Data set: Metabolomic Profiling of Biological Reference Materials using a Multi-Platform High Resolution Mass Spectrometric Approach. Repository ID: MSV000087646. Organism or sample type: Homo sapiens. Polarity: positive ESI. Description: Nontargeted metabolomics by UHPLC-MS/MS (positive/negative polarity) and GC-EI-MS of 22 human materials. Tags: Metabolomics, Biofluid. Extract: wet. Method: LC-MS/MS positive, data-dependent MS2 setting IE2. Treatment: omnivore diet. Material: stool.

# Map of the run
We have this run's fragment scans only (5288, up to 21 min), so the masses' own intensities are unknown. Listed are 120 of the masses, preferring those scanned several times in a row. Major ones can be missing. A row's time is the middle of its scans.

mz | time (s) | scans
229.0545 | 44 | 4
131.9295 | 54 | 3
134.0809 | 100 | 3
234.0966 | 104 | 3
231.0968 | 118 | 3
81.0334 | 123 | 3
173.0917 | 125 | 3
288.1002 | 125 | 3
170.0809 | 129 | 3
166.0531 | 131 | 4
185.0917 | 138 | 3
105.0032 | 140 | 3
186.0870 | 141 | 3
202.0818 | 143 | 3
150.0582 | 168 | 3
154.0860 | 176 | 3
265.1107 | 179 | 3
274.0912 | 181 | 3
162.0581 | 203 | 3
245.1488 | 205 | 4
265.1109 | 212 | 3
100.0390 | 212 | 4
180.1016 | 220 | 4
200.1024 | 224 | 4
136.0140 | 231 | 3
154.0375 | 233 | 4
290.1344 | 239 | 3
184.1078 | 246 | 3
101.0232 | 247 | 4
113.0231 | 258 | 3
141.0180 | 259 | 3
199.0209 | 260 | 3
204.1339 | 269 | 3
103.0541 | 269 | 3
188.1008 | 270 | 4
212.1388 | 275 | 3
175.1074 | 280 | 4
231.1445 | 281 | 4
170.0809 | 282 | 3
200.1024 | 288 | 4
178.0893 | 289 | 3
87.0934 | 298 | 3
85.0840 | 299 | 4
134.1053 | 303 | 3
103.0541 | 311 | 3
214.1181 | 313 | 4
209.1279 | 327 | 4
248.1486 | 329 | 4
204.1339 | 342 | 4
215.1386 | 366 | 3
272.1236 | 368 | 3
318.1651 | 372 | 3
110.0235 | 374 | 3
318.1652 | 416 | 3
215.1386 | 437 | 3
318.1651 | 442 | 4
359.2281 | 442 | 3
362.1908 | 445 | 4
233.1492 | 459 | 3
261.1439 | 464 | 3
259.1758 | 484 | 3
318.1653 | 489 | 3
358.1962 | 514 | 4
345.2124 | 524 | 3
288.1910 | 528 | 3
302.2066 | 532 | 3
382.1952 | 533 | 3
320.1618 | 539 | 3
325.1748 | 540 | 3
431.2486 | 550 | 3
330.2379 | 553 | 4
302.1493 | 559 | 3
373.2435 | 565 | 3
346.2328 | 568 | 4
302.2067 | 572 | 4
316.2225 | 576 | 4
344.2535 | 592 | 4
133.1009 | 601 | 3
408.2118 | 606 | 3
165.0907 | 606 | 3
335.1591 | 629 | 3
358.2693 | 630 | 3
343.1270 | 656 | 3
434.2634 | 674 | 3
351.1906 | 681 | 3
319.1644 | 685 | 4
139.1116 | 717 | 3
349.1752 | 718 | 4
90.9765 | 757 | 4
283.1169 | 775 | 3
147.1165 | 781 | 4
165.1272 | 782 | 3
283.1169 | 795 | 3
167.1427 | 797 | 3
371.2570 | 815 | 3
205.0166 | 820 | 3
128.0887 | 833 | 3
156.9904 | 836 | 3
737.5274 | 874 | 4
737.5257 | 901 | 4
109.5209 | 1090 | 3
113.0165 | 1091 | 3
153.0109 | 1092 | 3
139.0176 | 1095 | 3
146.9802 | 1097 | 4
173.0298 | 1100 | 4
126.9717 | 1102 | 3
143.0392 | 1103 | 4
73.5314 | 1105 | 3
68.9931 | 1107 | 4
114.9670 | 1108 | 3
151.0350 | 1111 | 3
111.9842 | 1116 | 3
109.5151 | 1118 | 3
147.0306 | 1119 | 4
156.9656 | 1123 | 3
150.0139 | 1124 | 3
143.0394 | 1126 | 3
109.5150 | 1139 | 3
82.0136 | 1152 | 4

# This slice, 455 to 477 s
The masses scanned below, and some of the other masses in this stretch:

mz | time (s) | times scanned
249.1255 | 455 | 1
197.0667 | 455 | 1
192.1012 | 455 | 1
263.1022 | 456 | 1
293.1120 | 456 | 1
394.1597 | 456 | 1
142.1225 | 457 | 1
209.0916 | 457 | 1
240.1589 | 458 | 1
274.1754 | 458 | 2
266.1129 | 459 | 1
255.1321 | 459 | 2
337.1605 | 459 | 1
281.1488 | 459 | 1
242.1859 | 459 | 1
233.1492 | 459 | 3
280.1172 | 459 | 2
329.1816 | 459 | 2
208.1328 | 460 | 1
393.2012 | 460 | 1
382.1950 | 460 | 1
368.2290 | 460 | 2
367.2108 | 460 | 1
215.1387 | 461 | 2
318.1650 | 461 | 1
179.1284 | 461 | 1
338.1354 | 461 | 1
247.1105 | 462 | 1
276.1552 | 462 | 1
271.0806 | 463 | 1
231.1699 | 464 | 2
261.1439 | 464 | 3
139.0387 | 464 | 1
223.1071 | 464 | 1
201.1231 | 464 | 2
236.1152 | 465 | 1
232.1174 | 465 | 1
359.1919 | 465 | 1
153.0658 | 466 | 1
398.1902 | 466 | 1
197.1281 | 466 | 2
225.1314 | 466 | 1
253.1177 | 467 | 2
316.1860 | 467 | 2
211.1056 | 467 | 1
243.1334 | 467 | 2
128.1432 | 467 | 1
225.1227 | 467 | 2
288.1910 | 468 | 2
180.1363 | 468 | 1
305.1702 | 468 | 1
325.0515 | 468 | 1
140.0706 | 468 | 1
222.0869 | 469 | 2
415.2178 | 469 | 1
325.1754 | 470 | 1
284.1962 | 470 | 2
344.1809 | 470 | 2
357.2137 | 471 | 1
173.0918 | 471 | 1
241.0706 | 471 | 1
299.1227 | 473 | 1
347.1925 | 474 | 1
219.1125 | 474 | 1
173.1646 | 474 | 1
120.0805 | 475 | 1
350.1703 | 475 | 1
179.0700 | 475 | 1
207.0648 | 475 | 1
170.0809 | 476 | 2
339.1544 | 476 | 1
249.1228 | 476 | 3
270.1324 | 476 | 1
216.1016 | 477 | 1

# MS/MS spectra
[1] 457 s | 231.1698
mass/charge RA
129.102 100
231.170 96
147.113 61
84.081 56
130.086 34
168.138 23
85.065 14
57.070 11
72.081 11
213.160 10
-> Ion C11H23N2O3+, likely [M+H]+ of C11H22N2O3; structure open. Confidence 0.97. Class: Carboxylic acids and derivatives.
Candidates for C11H22N2O3 [M+H]+, with the chance of each: 6-amino-2-(3-methylbutanoylamino)hexanoic acid, CC(C)CC(=O)NC(CCCCN)C(=O)O 0.12; Lys-C5:0, CCCCC(=O)NC(CCCCN)C(=O)O (in silico) 0.12; 2-amino-6-(pentanoylamino)hexanoic acid, CCCCC(=O)NCCCCC(N)C(=O)O (in silico) 0.03; none of these 0.73

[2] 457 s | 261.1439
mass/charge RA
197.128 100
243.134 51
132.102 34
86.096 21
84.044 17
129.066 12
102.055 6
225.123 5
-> Ion C11H21N2O5+, likely [M+H]+ of C11H20N2O5; structure open. Confidence 0.97.
Candidates for C11H20N2O5 [M+H]+, with the chance of each: Glu-Leu, CC(C)CC(NC(=O)C(N)CCC(=O)O)C(=O)O 0.34; glutamylisoleucine, CCC(C)C(NC(=O)C(N)CCC(=O)O)C(=O)O 0.05; none of these 0.61

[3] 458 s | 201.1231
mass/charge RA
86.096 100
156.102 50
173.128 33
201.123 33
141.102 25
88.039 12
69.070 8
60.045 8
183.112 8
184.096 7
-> The ion is C9H17N2O3+. Possibly formed in the source. Confidence 0.98.

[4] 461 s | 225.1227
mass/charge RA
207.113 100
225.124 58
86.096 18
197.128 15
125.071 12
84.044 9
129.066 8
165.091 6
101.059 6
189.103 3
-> Ion C11H17N2O3+, likely [M+H]+ of C11H16N2O3; structure open. Confidence 0.72.

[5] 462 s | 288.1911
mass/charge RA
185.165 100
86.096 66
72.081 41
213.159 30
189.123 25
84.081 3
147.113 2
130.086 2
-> Ion C13H26N3O4+, likely [M+H]+ of C13H25N3O4; structure open. Confidence 0.97. Class: Polypeptides.

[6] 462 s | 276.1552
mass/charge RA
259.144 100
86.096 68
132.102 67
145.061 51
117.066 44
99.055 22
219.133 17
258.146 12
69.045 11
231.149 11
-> Neutral losses: H2O to 258.146. Ion C11H22N3O5+, likely [M+H]+ of C11H21N3O5; structure open. Confidence 0.95. Class: Carboxylic acids and derivatives.
Candidates for C11H21N3O5 [M+H]+, with the chance of each: Gly-Ser-Leu, CC(C)CC(NC(=O)C(CO)NC(=O)CN)C(=O)O 0.41; Gly-Ser-Ile, CCC(C)C(NC(=O)C(CO)NC(=O)CN)C(=O)O 0.06; none of these 0.53

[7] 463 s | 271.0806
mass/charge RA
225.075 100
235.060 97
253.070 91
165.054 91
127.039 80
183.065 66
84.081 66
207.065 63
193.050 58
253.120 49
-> Neutral losses: H2O to 253.070, 2 H2O to 235.060, CH2O2 to 225.075, CH2O2 + H2O to 207.065. Fragments with one fitting formula: 127.039 C6H7O3+, 84.081 C5H10N+. Commonly read as 84.081 (lysine or pipecolate immonium), though other structures fit. No confident formula. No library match.

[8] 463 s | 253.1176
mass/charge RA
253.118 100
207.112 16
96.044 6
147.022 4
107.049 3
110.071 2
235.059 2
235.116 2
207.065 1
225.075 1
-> Neutral losses: CH2O2 to 207.112. Ion C12H17N2O4+, likely [M+H]+ of C12H16N2O4; structure open. Confidence 0.88.

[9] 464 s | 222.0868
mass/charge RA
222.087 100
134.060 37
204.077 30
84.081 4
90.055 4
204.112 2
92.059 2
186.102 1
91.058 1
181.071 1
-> The ion is C10H12N3O3+. Confidence 0.99.

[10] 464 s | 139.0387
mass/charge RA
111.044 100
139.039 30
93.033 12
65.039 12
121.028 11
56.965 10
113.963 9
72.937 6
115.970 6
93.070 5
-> Neutral losses: H2O to 121.028, CO to 111.044, CH2O2 to 93.033, C2H2O3 to 65.039. Ion C7H7O3+, likely [M+H]+ of C7H6O3; structure open. Confidence 0.84.
Candidates for C7H6O3 [M+H]+, with the chance of each: 3,4-Dihydroxybenzaldehyde, O=Cc1ccc(O)c(O)c1 0.19; 2,5-Dihydroxybenzaldehyde, O=Cc1cc(O)ccc1O 0.11; 2,3-Dihydroxybenzaldehyde, O=Cc1cccc(O)c1O 0.10; 3,5-Dihydroxybenzaldehyde, O=Cc1cc(O)cc(O)c1 0.04; none of these 0.56

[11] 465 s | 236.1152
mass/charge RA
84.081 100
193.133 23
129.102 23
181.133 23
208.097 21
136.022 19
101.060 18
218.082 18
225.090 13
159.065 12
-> Fragments with one fitting formula: 129.102 C6H13N2O+, 101.060 C5H9O2+, 84.081 C5H10N+. Commonly read as 84.081 (lysine or pipecolate immonium), though other structures fit. No confident formula. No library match.

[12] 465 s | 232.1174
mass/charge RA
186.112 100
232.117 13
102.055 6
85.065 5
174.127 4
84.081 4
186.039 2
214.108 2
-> Ion C10H18NO5+, likely [M+H]+ of C10H17NO5; structure open. Confidence 0.90. Class: Carboxylic acids and derivatives.

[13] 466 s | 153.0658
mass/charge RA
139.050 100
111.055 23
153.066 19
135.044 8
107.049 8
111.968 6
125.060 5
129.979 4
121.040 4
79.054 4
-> Neutral losses: C2H2O to 111.055. [M+H]+ of C7H8N2O2; best candidate, uncertain: methyl 5-aminopyridine-2-carboxylate, COC(=O)c1ccc(N)cn1. Confidence 0.53. Class: Pyridines and derivatives.
Candidates for C7H8N2O2 [M+H]+, with the chance of each: methyl 5-aminopyridine-2-carboxylate, COC(=O)c1ccc(N)cn1 0.53; none of these 0.47

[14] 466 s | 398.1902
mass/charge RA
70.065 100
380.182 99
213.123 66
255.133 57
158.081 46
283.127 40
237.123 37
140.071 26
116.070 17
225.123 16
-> Ion C18H28N3O7+, likely [M+H]+ of C18H27N3O7; structure open. Confidence 0.96.

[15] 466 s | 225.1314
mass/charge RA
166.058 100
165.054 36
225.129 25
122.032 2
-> Neutral losses: C3H9N to 166.058. Ion formula probably C12H18NO3+. The selected precursor is its M+1 isotope peak.

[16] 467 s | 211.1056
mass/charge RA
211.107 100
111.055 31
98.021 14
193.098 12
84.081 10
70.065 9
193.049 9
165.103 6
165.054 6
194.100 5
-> Fragments with one fitting formula: 84.081 C5H10N+, 70.065 C4H8N+. Commonly read as 84.081 (lysine or pipecolate immonium), 70.065 (proline immonium), though other structures fit. No confident formula. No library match.

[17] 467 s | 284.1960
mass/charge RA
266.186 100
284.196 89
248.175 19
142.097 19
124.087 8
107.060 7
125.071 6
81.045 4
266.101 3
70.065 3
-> Ion C14H26N3O3+, likely [M+H]+ of C14H25N3O3; structure open. Confidence 0.96.
Candidates for C14H25N3O3 [M+H]+, with the chance of each: CCCCCC(O)CC(=O)NC(CO)Cc1cnc[nH]1 (in silico) 0.07; CCC(O)CCCCC(=O)NC(CO)Cc1cnc[nH]1 (in silico) 0.03; O=C(CCCCCCCO)NC(CO)Cc1cnc[nH]1 (in silico) 0.03; none of these 0.87

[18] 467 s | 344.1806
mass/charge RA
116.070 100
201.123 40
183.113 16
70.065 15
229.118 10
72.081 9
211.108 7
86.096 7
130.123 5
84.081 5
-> Ion C15H26N3O6+, likely [M+H]+ of C15H25N3O6; structure open. Confidence 0.96.
Candidates for C15H25N3O6 [M+H]+, with the chance of each: Val-Glu-Pro, CC(C)C(N)C(=O)NC(CCC(=O)O)C(=O)N1CCCC1C(=O)O 0.38; Glu-Val-Pro, CC(C)C(NC(=O)C(N)CCC(=O)O)C(=O)N1CCCC1C(=O)O 0.11; none of these 0.51

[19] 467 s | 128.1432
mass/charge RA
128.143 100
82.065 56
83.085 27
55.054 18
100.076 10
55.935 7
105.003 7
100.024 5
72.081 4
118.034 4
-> Neutral losses: C2H7N to 83.085. The ion is C8H18N+.

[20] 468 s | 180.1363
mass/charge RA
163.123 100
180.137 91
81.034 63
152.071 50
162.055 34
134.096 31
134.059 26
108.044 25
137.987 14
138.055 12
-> Fragments with one fitting formula: 134.096 C9H12N+. No confident formula. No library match.

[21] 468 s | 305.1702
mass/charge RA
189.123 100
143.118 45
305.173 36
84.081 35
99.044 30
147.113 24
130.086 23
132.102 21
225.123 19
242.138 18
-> Ion C13H25N2O6+, likely [M+H]+ of C13H24N2O6; structure open. Confidence 0.95.

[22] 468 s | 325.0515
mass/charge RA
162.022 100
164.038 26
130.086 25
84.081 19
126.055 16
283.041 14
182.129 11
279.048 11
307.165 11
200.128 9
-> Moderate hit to N,N'-Diacetyl-L-cystine, CC(=O)NC(CSSCC(NC(C)=O)C(=O)O)C(=O)O; C10H16N2O6S2 as [M+H]+. The formula is firmer than the structure.

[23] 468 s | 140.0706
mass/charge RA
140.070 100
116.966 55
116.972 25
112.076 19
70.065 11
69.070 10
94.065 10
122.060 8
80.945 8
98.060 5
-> Neutral losses: H2O to 122.060, CO to 112.076, CH2O2 to 94.065. Ion formula probably C7H10NO2+.

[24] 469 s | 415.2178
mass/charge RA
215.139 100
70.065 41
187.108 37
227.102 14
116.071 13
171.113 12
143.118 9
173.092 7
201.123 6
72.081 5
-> Ion C18H31N4O7+, likely [M+H]+ of C18H30N4O7; structure open. Confidence 0.94.

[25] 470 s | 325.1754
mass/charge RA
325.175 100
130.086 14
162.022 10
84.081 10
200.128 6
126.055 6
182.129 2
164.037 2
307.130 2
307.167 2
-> Ion formula probably C16H25N2O5+. This spectrum alone may not be enough to confirm it. Confidence 0.73.

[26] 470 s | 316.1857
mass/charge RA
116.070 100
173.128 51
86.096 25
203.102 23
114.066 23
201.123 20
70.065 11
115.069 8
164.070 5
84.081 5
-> Ion C14H26N3O5+, likely [M+H]+ of C14H25N3O5; structure open. Confidence 0.95. Class: Carboxylic acids and derivatives.
Candidates for C14H25N3O5 [M+H]+, with the chance of each: Ser-Ile-Pro, CCC(C)C(NC(=O)C(N)CO)C(=O)N1CCCC1C(=O)O 0.22; Ser-Leu-Pro, CC(C)CC(NC(=O)C(N)CO)C(=O)N1CCCC1C(=O)O 0.17; none of these 0.61

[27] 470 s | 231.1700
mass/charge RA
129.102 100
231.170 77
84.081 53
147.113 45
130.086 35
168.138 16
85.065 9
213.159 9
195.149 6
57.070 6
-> Ion C11H23N2O3+, likely [M+H]+ of C11H22N2O3; structure open. Confidence 0.99. Class: Carboxylic acids and derivatives.
Candidates for C11H22N2O3 [M+H]+, with the chance of each: 6-amino-2-(3-methylbutanoylamino)hexanoic acid, CC(C)CC(=O)NC(CCCCN)C(=O)O 0.12; Lys-C5:0, CCCCC(=O)NC(CCCCN)C(=O)O (in silico) 0.12; 2-amino-6-(pentanoylamino)hexanoic acid, CCCCC(=O)NCCCCC(N)C(=O)O (in silico) 0.03; none of these 0.73

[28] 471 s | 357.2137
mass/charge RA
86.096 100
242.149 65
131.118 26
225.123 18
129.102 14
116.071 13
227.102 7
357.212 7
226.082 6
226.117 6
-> Ion C16H29N4O5+, likely [M+H]+ of C16H28N4O5; structure open. Confidence 0.94.
Candidates for C16H28N4O5 [M+H]+, with the chance of each: Ile-Gln-Pro, CCC(C)C(N)C(=O)NC(CCC(N)=O)C(=O)N1CCCC1C(=O)O 0.29; Leu-Gln-Pro, CC(C)CC(N)C(=O)NC(CCC(N)=O)C(=O)N1CCCC1C(=O)O 0.06; none of these 0.65

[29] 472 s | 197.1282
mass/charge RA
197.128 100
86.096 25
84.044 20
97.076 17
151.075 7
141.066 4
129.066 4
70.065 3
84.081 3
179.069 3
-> The ion is C10H17N2O2+. Confidence 1.00. Class: Carboxylic acids and derivatives. Possibly formed in the source.

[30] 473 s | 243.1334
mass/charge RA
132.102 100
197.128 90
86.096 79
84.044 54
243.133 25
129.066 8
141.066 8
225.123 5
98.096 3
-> This mass peaks at the same time as that of scan 2, and together they fit one molecule, C11H20N2O5, as [M+H]+ there and [M+H-H2O]+ here. So this ion is probably C11H19N2O4+.

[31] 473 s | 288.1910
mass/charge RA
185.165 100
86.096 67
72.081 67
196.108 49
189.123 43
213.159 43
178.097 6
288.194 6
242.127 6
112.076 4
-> Neutral losses: C2H5NO2 to 213.159. [M+H]+ of C13H25N3O4; a weak lead is Ile-Val-Gly, CCC(C)C(N)C(=O)NC(C(=O)NCC(=O)O)C(C)C or something close to it. Confidence 0.51. Class: Polypeptides.
Candidates for C13H25N3O4 [M+H]+, with the chance of each: Ile-Val-Gly, CCC(C)C(N)C(=O)NC(C(=O)NCC(=O)O)C(C)C 0.43; Val-Ile-Gly, CCC(C)C(NC(=O)C(N)C(C)C)C(=O)NCC(=O)O 0.04; none of these 0.53

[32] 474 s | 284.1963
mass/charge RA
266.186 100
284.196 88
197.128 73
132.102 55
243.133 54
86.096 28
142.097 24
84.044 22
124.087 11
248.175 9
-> Ion C14H26N3O3+, likely [M+H]+ of C14H25N3O3; structure open. Confidence 0.86.

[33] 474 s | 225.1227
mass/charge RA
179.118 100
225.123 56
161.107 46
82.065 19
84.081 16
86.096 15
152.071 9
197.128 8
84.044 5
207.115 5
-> The ion is C11H17N2O3+. Confidence 0.98. Class: Carboxylic acids and derivatives.

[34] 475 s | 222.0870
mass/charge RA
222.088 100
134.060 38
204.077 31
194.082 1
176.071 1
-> The ion is C10H12N3O3+. Confidence 0.99.

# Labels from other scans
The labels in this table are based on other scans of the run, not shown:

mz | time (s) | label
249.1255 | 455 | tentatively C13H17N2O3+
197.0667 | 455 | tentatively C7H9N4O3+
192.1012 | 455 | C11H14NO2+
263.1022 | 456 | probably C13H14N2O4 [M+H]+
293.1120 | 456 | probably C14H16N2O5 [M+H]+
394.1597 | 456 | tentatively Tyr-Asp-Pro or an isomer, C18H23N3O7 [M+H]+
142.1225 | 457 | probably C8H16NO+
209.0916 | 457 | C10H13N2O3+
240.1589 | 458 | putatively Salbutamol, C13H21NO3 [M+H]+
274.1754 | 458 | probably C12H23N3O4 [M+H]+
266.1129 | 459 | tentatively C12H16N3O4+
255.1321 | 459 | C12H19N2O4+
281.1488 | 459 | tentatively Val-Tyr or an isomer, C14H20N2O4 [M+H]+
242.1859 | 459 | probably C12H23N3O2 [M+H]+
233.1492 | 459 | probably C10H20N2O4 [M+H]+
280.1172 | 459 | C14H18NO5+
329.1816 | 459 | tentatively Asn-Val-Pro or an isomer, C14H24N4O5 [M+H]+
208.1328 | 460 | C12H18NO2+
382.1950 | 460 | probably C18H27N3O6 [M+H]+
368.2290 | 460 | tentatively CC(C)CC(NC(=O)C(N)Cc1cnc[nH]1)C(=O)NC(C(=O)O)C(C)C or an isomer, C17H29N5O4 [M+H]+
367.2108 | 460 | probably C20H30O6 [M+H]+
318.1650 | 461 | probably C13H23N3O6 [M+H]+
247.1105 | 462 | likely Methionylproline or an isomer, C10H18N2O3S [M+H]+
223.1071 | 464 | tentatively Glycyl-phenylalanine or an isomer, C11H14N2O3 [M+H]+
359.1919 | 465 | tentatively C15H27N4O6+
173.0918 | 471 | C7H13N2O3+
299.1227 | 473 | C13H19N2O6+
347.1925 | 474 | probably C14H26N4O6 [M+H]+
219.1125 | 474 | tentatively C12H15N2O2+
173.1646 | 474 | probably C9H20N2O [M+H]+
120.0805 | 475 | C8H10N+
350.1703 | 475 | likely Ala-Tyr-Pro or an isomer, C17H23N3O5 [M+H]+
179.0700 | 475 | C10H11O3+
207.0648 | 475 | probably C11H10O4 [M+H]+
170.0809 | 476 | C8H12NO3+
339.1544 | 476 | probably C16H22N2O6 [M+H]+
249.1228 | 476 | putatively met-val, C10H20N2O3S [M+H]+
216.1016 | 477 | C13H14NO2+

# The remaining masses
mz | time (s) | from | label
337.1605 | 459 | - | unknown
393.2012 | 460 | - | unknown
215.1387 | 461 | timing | probably [M+H-H2O]+ of the molecule that gives 233.1492 (C10H20N2O4)
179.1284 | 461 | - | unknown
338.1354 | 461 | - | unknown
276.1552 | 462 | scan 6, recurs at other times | probably C11H21N3O5 [M+H]+ (perhaps background, or a peak's tail)
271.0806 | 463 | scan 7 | unknown
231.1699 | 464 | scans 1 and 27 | probably C11H22N2O3 [M+H]+
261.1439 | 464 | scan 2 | probably C11H20N2O5 [M+H]+
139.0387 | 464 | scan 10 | probably C7H6O3 [M+H]+
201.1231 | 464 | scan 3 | C9H17N2O3+
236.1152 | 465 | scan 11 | unknown
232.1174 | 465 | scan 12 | probably C10H17NO5 [M+H]+
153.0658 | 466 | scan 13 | tentatively methyl 5-aminopyridine-2-carboxylate, C7H8N2O2 [M+H]+
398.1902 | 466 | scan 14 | probably C18H27N3O7 [M+H]+
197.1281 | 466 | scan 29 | C10H17N2O2+
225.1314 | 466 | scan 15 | perhaps an isotope peak of C12H18NO3+
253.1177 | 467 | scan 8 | probably C12H16N2O4 [M+H]+
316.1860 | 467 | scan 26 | probably C14H25N3O5 [M+H]+
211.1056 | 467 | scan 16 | unknown
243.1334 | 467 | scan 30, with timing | probably [M+H-H2O]+ of the molecule that gives 261.1439 (C11H20N2O5)
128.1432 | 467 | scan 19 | probably C8H18N+
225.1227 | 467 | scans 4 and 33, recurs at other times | probably C11H16N2O3 [M+H]+ (perhaps background, or a peak's tail)
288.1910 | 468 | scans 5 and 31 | tentatively Ile-Val-Gly or an isomer, C13H25N3O4 [M+H]+
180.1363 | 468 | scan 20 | unknown
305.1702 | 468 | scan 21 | probably C13H24N2O6 [M+H]+
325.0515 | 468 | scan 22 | tentatively N,N'-Diacetyl-L-cystine or an isomer, C10H16N2O6S2 [M+H]+
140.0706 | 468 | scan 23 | tentatively C7H10NO2+
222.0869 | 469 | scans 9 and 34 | C10H12N3O3+
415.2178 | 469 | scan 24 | probably C18H30N4O7 [M+H]+
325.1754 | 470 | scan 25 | tentatively C16H25N2O5+
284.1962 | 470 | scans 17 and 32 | probably C14H25N3O3 [M+H]+
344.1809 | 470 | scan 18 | probably C15H25N3O6 [M+H]+
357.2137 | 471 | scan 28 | probably C16H28N4O5 [M+H]+
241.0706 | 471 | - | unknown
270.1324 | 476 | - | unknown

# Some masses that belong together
- At 459 s, 2 masses probably come from one molecule, C10H20N2O4: 233.1492 [M+H]+ and 215.1387 [M+H-H2O]+.
- At 464 s, 2 masses probably come from one molecule, C11H20N2O5: 261.1439 [M+H]+ and 243.1334 [M+H-H2O]+.